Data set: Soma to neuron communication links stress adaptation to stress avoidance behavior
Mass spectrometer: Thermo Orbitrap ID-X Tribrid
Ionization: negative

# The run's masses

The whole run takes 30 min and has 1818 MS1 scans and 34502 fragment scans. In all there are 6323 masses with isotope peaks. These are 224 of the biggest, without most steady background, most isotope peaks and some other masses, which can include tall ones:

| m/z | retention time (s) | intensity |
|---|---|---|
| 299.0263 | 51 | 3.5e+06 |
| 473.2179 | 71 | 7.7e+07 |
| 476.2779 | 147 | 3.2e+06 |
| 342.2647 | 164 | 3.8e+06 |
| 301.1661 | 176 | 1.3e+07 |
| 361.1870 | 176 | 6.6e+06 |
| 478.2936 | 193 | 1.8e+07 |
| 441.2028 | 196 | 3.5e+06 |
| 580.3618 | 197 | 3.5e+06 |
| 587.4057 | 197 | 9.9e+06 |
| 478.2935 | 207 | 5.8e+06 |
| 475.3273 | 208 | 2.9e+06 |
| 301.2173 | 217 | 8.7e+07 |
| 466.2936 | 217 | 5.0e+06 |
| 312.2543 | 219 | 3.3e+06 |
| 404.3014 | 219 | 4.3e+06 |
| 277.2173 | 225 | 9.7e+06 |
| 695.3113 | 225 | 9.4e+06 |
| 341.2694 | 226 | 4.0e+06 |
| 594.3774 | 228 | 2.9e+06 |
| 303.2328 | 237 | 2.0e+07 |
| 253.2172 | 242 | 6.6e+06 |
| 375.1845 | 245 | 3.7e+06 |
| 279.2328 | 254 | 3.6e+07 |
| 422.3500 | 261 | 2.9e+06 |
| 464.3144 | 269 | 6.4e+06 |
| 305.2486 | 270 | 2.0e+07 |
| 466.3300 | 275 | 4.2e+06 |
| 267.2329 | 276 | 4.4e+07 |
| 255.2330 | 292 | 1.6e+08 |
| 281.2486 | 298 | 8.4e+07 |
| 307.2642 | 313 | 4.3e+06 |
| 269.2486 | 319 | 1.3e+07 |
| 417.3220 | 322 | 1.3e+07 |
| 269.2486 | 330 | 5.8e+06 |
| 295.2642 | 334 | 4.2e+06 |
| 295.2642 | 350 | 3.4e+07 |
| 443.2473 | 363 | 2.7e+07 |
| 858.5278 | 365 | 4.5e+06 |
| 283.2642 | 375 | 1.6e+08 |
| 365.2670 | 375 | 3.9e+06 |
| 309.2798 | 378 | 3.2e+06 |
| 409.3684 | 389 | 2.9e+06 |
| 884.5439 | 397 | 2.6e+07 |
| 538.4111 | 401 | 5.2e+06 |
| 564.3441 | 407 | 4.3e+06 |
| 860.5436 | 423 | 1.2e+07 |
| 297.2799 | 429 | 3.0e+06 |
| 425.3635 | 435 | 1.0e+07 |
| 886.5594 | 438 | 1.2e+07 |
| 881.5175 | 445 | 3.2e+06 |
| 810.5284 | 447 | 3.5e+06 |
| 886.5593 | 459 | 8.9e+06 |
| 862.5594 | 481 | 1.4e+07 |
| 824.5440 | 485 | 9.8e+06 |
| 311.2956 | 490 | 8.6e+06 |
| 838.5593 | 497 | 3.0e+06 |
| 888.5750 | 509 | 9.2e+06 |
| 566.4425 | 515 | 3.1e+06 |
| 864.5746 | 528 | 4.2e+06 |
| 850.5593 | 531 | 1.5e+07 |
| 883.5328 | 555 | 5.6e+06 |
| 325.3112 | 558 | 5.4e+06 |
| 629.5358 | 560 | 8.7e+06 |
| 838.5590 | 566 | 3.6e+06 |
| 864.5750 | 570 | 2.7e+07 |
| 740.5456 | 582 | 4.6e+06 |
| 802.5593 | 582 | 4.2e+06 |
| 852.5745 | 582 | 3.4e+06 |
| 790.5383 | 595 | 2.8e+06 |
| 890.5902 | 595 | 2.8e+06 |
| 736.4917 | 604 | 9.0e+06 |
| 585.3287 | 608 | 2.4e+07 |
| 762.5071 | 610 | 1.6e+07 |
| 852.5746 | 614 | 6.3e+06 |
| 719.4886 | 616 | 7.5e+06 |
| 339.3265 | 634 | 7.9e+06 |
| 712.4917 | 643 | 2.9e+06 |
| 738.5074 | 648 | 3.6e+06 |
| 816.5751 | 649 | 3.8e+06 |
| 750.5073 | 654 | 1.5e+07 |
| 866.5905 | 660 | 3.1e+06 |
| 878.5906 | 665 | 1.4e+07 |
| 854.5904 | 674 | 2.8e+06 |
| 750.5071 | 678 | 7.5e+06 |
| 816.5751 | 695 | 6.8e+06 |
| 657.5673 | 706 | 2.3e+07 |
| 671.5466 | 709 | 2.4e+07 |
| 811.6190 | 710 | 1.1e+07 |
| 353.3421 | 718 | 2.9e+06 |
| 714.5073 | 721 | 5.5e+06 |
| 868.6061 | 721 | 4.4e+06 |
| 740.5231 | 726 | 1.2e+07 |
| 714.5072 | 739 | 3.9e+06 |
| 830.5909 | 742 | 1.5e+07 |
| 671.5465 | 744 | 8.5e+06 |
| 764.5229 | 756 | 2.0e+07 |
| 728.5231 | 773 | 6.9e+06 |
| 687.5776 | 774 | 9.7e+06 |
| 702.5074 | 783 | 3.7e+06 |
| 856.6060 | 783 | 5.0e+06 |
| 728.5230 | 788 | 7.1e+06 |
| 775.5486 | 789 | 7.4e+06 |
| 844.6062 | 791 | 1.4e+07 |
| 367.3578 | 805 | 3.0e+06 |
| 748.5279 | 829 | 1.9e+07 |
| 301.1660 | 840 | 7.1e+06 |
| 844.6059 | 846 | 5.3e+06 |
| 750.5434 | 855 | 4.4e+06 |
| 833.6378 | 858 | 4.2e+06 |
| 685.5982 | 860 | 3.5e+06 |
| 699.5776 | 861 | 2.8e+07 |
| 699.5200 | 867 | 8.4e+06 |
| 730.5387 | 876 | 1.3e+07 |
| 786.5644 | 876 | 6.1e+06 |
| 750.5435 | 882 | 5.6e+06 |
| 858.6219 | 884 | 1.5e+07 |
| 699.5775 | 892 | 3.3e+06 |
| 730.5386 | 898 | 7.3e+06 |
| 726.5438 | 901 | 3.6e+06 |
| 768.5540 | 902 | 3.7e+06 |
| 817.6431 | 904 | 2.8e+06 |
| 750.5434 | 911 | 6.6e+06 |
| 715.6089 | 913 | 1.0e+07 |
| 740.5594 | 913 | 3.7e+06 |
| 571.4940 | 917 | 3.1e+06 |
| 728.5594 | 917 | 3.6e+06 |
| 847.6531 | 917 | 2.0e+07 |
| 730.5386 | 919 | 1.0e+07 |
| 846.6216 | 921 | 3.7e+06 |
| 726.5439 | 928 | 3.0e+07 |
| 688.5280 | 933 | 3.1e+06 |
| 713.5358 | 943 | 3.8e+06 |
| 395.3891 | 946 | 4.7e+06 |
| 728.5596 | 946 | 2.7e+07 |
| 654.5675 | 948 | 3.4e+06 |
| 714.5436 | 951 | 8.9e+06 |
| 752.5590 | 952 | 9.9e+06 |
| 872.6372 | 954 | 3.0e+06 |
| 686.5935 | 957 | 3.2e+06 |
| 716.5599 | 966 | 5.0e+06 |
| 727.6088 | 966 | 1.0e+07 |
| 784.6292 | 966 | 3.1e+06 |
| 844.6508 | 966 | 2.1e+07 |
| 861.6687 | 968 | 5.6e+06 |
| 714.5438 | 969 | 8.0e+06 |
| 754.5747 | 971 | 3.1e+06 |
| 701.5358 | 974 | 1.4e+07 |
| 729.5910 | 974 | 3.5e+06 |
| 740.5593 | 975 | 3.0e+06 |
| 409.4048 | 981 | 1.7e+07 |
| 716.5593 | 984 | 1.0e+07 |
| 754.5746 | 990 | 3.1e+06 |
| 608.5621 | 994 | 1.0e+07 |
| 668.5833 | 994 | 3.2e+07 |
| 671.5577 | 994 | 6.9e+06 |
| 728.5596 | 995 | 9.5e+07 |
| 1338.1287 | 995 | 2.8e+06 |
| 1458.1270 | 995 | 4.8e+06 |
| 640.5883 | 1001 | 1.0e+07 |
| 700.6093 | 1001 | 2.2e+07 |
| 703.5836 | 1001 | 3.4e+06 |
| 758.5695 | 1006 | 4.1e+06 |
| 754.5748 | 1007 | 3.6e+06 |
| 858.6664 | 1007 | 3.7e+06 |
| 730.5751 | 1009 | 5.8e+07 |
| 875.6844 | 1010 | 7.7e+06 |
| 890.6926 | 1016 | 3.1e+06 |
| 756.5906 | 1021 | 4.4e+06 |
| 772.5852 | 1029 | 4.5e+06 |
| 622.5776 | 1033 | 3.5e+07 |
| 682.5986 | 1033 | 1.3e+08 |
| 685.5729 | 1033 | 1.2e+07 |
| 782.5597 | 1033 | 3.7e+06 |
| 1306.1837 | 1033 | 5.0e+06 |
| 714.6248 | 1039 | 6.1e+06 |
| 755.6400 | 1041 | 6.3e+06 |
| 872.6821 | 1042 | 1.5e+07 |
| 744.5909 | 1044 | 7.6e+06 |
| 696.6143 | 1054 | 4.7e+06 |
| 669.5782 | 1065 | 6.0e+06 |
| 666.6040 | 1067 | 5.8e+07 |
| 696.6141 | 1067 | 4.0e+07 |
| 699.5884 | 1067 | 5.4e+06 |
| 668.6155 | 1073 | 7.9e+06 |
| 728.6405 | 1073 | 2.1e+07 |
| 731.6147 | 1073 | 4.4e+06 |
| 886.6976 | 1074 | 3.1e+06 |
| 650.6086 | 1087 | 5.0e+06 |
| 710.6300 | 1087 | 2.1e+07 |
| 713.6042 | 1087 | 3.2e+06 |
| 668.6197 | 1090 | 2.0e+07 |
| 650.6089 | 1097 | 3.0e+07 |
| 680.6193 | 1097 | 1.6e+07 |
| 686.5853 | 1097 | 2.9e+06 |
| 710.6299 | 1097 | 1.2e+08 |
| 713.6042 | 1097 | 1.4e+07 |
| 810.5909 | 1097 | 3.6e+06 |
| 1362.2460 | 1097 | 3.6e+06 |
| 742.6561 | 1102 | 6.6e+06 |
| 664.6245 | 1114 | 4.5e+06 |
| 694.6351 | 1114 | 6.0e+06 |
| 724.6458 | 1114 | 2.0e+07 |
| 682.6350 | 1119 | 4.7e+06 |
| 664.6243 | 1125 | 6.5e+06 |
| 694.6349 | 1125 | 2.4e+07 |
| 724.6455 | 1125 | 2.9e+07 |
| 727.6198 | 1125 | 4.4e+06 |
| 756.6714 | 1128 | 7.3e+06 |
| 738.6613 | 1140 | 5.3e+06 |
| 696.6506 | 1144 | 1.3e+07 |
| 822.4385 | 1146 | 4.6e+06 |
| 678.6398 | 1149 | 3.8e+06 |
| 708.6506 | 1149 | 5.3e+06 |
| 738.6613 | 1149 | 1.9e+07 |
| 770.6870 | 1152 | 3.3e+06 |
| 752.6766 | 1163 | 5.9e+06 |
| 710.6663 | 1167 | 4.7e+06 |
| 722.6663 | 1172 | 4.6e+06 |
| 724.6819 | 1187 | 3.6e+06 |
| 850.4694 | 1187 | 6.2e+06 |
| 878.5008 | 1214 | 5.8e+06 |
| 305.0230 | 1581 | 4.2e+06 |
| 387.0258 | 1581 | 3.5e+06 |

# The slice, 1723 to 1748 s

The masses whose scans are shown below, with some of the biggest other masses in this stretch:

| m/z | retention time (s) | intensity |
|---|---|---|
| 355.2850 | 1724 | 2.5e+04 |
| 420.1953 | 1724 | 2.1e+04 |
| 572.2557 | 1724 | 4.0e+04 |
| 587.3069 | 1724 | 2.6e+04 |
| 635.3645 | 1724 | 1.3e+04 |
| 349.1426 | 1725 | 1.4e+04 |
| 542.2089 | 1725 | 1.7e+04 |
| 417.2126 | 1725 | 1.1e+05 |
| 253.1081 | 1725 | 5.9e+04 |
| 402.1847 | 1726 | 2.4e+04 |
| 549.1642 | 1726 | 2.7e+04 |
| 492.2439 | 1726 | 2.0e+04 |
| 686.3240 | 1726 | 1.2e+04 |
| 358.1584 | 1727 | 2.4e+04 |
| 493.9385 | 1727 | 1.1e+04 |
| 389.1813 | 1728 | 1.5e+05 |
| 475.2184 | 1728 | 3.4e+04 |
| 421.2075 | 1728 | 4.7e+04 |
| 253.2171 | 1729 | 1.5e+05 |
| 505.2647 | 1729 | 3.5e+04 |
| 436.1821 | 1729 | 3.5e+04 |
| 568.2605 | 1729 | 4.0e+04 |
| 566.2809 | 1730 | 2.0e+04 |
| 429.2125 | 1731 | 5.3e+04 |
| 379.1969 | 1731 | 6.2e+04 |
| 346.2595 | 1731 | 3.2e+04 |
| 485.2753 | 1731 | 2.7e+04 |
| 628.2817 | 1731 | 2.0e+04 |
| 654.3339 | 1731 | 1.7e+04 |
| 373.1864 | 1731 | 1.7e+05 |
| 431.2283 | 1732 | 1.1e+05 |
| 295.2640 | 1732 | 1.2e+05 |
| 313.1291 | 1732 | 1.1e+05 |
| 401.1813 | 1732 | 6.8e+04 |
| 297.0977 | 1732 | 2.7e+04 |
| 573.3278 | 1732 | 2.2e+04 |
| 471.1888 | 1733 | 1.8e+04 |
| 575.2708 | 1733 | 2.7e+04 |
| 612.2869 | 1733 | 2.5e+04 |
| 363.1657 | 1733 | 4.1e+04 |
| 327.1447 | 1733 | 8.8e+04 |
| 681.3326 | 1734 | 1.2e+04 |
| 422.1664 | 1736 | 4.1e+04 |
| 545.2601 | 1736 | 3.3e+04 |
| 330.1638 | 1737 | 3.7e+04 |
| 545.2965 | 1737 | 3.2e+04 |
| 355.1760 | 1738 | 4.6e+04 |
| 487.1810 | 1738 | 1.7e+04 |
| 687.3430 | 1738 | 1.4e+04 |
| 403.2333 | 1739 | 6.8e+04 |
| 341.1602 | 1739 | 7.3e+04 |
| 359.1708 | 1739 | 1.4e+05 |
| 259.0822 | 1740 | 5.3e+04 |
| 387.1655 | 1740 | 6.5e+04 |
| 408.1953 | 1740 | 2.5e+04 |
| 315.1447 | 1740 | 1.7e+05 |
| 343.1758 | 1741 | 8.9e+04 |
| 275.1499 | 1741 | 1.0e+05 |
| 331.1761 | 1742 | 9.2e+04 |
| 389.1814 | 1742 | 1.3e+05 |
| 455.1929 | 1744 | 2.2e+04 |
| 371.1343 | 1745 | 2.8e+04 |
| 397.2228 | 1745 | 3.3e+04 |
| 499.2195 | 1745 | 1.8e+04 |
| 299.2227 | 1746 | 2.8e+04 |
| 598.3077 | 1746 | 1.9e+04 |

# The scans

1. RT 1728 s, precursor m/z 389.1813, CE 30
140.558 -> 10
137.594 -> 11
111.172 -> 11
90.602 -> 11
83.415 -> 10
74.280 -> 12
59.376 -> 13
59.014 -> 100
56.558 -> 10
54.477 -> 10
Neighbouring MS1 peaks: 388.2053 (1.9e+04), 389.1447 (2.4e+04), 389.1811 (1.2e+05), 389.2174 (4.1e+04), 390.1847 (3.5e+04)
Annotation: The ion is C18H29O9-. This scan alone may not settle the call.
Peak formulas, by exact mass:
59.014: C2H3O2-

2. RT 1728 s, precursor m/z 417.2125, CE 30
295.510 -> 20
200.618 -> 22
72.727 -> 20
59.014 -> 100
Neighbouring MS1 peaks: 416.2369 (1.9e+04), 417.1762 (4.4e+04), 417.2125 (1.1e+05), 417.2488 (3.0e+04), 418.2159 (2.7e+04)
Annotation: The ion is C20H33O9-. This scan alone may not settle the call.
Peak formulas, by exact mass:
59.014: C2H3O2-

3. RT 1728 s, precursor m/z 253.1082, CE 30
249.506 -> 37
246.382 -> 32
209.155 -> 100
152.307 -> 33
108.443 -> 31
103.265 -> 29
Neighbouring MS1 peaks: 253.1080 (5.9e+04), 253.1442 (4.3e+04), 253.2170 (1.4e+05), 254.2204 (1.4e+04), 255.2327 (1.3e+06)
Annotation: Tentative composition C13H17O5-. This scan alone may not settle the call. The spectrum may be mixed.

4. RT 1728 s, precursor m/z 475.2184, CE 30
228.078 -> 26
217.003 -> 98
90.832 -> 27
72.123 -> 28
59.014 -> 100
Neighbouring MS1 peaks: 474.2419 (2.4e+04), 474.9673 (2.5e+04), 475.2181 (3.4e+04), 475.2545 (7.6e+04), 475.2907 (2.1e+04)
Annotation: Tentative composition C22H35O11-. Another ion of the same compound would help confirm this. Much of the strong signal is not assigned to this ion. The spectrum may be mixed.

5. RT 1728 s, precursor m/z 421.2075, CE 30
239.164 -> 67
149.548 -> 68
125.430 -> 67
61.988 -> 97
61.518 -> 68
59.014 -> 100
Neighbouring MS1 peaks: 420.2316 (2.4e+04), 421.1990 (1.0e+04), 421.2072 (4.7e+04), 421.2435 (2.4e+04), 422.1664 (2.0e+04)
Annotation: Tentative composition C19H33O10-. This scan alone may not settle the call. Much of the strong signal is not assigned to this ion. The spectrum may be mixed.

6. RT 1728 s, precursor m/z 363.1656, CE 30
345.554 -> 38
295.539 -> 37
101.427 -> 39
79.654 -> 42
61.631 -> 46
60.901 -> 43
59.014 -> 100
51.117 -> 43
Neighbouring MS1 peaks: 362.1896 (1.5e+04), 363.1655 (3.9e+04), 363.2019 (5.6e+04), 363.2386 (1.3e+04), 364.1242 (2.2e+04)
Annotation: Tentative composition C16H27O9-. This scan alone may not settle the call. Much of the strong signal is not assigned to this ion. The spectrum may be mixed.

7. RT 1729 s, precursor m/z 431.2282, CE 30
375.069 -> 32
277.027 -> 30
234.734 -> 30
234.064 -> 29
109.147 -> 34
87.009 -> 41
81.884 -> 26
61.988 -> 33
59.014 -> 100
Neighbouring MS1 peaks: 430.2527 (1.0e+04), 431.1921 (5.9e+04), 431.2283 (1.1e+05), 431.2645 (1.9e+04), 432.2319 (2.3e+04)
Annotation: The ion is C21H35O9-. This scan alone may not settle the call. Much of the strong signal is not assigned to this ion.

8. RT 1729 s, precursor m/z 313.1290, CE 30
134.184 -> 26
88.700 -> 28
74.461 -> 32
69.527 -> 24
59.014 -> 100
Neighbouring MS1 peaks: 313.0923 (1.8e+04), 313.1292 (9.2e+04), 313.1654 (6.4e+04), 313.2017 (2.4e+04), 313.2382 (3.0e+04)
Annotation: Tentative composition C15H21O7-. This scan alone may not settle the call. The spectrum may be mixed.

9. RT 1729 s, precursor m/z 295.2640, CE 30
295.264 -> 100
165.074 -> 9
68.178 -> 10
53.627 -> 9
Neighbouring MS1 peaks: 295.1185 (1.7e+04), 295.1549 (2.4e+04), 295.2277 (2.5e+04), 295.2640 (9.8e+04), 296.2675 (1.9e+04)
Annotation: Tentative composition C19H35O2-. This scan alone may not settle the call.

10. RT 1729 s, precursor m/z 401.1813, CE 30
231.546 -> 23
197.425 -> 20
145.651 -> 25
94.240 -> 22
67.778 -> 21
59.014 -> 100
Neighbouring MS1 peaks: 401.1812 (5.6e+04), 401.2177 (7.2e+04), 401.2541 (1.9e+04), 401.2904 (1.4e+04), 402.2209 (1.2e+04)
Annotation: The ion is C19H29O9-. This scan alone may not settle the call. Much of the strong signal is not assigned to this ion. The spectrum may be mixed.

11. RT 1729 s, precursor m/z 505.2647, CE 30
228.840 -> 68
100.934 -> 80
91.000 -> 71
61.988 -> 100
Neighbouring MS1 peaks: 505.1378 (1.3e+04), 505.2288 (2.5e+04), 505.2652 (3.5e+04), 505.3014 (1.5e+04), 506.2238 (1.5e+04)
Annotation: Tentative composition C24H41O11-. Another ion of the same compound would help confirm this. Much of the strong signal is not assigned to this ion. The spectrum may be mixed.

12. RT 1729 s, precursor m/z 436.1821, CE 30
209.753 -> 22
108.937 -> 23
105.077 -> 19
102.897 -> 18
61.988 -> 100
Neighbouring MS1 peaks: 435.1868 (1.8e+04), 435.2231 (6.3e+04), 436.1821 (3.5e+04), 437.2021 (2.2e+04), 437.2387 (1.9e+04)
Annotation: Tentative formulas, best first: C18H30NO11- 0.30.

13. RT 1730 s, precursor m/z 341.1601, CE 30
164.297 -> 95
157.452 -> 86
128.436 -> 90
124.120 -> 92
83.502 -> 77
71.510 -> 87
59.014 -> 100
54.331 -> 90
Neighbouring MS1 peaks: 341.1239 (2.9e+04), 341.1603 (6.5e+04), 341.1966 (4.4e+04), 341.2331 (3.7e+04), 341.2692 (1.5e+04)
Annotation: Tentative composition C17H25O7-. This scan alone may not settle the call. Much of the strong signal is not assigned to this ion. The spectrum may be mixed.

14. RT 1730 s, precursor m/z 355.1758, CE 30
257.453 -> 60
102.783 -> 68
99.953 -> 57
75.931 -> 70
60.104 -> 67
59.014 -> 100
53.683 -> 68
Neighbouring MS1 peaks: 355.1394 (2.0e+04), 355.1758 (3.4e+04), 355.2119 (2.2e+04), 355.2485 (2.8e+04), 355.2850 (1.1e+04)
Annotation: The ion is C18H27O7-. Another ion of the same compound would help confirm this. Much of the strong signal is not assigned to this ion. The spectrum may be mixed.

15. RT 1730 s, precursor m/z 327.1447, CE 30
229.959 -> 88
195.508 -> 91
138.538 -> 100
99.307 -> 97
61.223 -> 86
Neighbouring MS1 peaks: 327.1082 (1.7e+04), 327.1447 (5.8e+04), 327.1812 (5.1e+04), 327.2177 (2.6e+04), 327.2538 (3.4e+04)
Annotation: Tentative composition C16H23O7-. This scan alone may not settle the call. Much of the strong signal is not assigned to this ion. The spectrum may be mixed.

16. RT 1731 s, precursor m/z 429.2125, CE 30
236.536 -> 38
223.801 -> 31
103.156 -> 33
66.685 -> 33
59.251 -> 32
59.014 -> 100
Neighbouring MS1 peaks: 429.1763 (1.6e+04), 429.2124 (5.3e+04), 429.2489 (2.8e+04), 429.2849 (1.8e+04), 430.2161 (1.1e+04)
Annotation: Tentative composition C21H33O9-. This scan alone may not settle the call. Much of the strong signal is not assigned to this ion. The spectrum may be mixed.

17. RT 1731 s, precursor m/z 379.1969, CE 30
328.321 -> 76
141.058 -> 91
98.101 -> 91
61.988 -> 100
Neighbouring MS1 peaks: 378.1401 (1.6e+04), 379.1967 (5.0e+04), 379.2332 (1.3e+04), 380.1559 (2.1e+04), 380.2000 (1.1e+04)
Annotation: Tentative composition C17H31O9-. This scan alone may not settle the call. Much of the strong signal is not assigned to this ion. The spectrum may be mixed.

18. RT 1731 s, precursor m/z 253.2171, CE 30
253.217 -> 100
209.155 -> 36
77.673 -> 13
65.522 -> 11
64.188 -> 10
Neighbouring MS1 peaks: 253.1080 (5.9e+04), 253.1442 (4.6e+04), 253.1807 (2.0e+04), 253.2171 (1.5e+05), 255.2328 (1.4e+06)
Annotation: The ion is C16H29O2-. This scan alone may not settle the call.
Peak formulas, by exact mass:
209.155: C13H21O2- (C3H8 lost)
253.217: precursor

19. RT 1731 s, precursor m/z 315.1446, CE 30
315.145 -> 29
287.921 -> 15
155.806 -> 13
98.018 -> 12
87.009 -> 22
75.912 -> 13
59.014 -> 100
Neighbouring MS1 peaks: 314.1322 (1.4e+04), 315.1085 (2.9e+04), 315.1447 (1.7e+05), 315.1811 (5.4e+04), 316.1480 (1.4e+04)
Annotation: The ion is C15H23O7-. This scan alone may not settle the call.
Peak formulas, by exact mass:
59.014: C2H3O2-
87.009: C3H3O3-
315.145: precursor

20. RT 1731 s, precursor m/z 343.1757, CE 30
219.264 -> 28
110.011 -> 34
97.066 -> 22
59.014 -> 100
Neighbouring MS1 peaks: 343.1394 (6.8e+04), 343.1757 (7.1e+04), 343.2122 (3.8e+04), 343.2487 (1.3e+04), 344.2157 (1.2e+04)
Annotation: Tentative composition C17H27O7-. The spectrum may be mixed.
Peak formulas, by exact mass:
59.014: C2H3O2-
97.066: C6H9O-

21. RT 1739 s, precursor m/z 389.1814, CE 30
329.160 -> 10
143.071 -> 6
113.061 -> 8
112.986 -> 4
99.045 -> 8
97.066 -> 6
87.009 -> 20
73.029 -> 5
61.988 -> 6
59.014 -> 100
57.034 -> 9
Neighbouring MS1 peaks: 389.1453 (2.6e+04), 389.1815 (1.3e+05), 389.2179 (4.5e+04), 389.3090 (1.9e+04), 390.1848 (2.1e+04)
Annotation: The ion is C18H29O9-.
Peak formulas, by exact mass:
57.034: C3H5O-
59.014: C2H3O2-
73.029: C3H5O2-
87.009: C3H3O3-
97.066: C6H9O-
99.045: C5H7O2-
113.061: C6H9O2-
143.071: C7H11O3-
329.160: C16H25O7- (C2H4O2 lost)

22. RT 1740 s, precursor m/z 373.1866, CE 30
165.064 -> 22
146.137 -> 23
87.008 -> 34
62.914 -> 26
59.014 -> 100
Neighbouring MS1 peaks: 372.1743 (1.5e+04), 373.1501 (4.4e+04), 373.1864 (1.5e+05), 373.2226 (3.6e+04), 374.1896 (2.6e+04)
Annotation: The ion is C18H29O8-.
Peak formulas, by exact mass:
59.014: C2H3O2-
87.008: C3H3O3-

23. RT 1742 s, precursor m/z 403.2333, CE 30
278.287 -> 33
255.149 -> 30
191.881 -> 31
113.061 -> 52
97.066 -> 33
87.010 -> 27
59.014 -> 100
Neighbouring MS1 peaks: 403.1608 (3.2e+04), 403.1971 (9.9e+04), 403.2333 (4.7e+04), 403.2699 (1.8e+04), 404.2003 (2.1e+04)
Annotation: The ion is C20H35O8-.
Peak formulas, by exact mass:
59.014: C2H3O2-
87.010: C3H3O3-
97.066: C6H9O-
113.061: C6H9O2-

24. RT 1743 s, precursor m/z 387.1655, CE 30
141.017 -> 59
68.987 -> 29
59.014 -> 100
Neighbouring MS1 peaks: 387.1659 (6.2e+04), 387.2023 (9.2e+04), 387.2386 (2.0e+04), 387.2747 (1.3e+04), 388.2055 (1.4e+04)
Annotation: The ion is C18H27O9-.
Peak formulas, by exact mass:
59.014: C2H3O2-

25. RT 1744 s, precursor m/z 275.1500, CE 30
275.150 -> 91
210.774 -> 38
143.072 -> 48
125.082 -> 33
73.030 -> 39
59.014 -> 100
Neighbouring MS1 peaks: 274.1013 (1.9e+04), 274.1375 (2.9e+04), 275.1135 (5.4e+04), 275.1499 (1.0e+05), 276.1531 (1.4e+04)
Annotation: The ion is C13H23O6-.
Peak formulas, by exact mass:
59.014: C2H3O2-
73.030: C3H5O2-
143.072: C7H11O3-
275.150: precursor

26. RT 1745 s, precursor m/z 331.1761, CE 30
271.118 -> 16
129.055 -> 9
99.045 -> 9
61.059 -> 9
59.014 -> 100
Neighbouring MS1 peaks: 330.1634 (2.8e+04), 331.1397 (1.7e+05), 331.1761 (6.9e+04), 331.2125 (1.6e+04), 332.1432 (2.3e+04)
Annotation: The ion is C16H27O7-.
Peak formulas, by exact mass:
59.014: C2H3O2-
99.045: C5H7O2-
129.055: C6H9O3-
271.118: C13H19O6- (C3H8O lost)

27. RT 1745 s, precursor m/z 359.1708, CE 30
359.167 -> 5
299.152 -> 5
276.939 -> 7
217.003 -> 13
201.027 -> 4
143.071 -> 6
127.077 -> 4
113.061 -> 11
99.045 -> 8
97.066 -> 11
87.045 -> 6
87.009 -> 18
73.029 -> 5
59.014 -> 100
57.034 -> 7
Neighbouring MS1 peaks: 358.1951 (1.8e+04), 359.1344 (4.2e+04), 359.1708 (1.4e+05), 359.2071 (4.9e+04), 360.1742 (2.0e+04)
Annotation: The ion is C17H27O8-.
Peak formulas, by exact mass:
57.034: C3H5O-
59.014: C2H3O2-
73.029: C3H5O2-
87.009: C3H3O3-
87.045: C4H7O2-
97.066: C6H9O-
99.045: C5H7O2-
113.061: C6H9O2-
127.077: C7H11O2-
143.071: C7H11O3-

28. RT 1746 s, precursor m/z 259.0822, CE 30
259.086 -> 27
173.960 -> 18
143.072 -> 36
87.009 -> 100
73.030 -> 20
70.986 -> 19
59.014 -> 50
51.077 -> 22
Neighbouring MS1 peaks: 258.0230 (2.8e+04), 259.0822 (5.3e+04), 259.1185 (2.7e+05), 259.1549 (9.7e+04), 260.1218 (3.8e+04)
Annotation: The ion is C11H15O7-.
Peak formulas, by exact mass:
59.014: C2H3O2-
73.030: C3H5O2-
87.009: C3H3O3-
143.072: C7H11O3-

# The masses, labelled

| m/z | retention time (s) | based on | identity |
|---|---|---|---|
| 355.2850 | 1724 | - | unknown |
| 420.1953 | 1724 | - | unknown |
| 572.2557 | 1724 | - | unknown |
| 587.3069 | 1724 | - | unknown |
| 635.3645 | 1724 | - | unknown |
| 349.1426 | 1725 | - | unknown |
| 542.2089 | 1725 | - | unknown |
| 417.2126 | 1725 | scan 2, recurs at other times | probably C20H33O9- (perhaps background, or a peak's tail) |
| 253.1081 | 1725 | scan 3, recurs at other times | tentatively C13H17O5- (the spectrum may be mixed) (perhaps background, or a peak's tail) |
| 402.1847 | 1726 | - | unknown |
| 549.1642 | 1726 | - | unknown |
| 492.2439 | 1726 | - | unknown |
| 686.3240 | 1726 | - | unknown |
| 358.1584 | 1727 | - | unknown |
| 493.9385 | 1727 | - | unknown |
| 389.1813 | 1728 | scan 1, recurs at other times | probably C18H29O9- (perhaps background, or a peak's tail) |
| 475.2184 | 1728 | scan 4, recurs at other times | tentatively C22H35O11- (the spectrum may be mixed) (perhaps background, or a peak's tail) |
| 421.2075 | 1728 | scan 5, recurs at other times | tentatively C19H33O10- (the spectrum may be mixed) (perhaps background, or a peak's tail) |
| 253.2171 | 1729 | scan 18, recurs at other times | probably C16H29O2- (perhaps background, or a peak's tail) |
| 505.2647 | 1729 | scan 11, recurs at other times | tentatively C24H41O11- (the spectrum may be mixed) (perhaps background, or a peak's tail) |
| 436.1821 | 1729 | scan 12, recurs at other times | unknown (perhaps background, or a peak's tail) |
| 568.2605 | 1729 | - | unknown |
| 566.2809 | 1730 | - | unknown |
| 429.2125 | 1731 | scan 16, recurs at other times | tentatively C21H33O9- (the spectrum may be mixed) (perhaps background, or a peak's tail) |
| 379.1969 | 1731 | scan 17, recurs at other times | tentatively C17H31O9- (the spectrum may be mixed) (perhaps background, or a peak's tail) |
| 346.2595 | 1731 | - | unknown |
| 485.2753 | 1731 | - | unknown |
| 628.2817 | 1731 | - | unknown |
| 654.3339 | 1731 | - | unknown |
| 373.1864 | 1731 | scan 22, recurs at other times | C18H29O8- (perhaps background, or a peak's tail) |
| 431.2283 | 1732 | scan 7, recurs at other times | probably C21H35O9- (the spectrum may be mixed) (perhaps background, or a peak's tail) |
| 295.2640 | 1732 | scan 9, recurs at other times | tentatively C19H35O2- (perhaps background, or a peak's tail) |
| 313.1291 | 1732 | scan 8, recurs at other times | tentatively C15H21O7- (the spectrum may be mixed) (perhaps background, or a peak's tail) |
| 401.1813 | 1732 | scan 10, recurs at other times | probably C19H29O9- (the spectrum may be mixed) (perhaps background, or a peak's tail) |
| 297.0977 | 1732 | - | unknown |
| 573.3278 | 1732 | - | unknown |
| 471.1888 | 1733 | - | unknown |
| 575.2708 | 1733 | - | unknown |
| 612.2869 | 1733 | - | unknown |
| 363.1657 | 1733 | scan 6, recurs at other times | tentatively C16H27O9- (the spectrum may be mixed) (perhaps background, or a peak's tail) |
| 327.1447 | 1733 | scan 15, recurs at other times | tentatively C16H23O7- (the spectrum may be mixed) (perhaps background, or a peak's tail) |
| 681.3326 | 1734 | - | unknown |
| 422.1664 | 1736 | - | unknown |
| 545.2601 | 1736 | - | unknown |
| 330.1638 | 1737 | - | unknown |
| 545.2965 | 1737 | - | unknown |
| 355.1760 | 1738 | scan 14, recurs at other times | probably C18H27O7- (the spectrum may be mixed) (perhaps background, or a peak's tail) |
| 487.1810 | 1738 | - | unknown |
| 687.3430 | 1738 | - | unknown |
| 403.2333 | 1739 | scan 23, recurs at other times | C20H35O8- (perhaps background, or a peak's tail) |
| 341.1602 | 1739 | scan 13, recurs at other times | tentatively C17H25O7- (the spectrum may be mixed) (perhaps background, or a peak's tail) |
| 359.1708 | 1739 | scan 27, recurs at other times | C17H27O8- (perhaps background, or a peak's tail) |
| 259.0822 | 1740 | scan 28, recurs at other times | C11H15O7- (perhaps background, or a peak's tail) |
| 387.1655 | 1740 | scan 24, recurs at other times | C18H27O9- (perhaps background, or a peak's tail) |
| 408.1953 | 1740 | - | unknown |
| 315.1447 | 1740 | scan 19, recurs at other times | probably C15H23O7- (perhaps background, or a peak's tail) |
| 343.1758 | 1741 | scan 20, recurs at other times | tentatively C17H27O7- (the spectrum may be mixed) (perhaps background, or a peak's tail) |
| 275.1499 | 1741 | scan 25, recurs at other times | C13H23O6- (perhaps background, or a peak's tail) |
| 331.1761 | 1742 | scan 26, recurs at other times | C16H27O7- (perhaps background, or a peak's tail) |
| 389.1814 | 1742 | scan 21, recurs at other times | C18H29O9- (perhaps background, or a peak's tail) |
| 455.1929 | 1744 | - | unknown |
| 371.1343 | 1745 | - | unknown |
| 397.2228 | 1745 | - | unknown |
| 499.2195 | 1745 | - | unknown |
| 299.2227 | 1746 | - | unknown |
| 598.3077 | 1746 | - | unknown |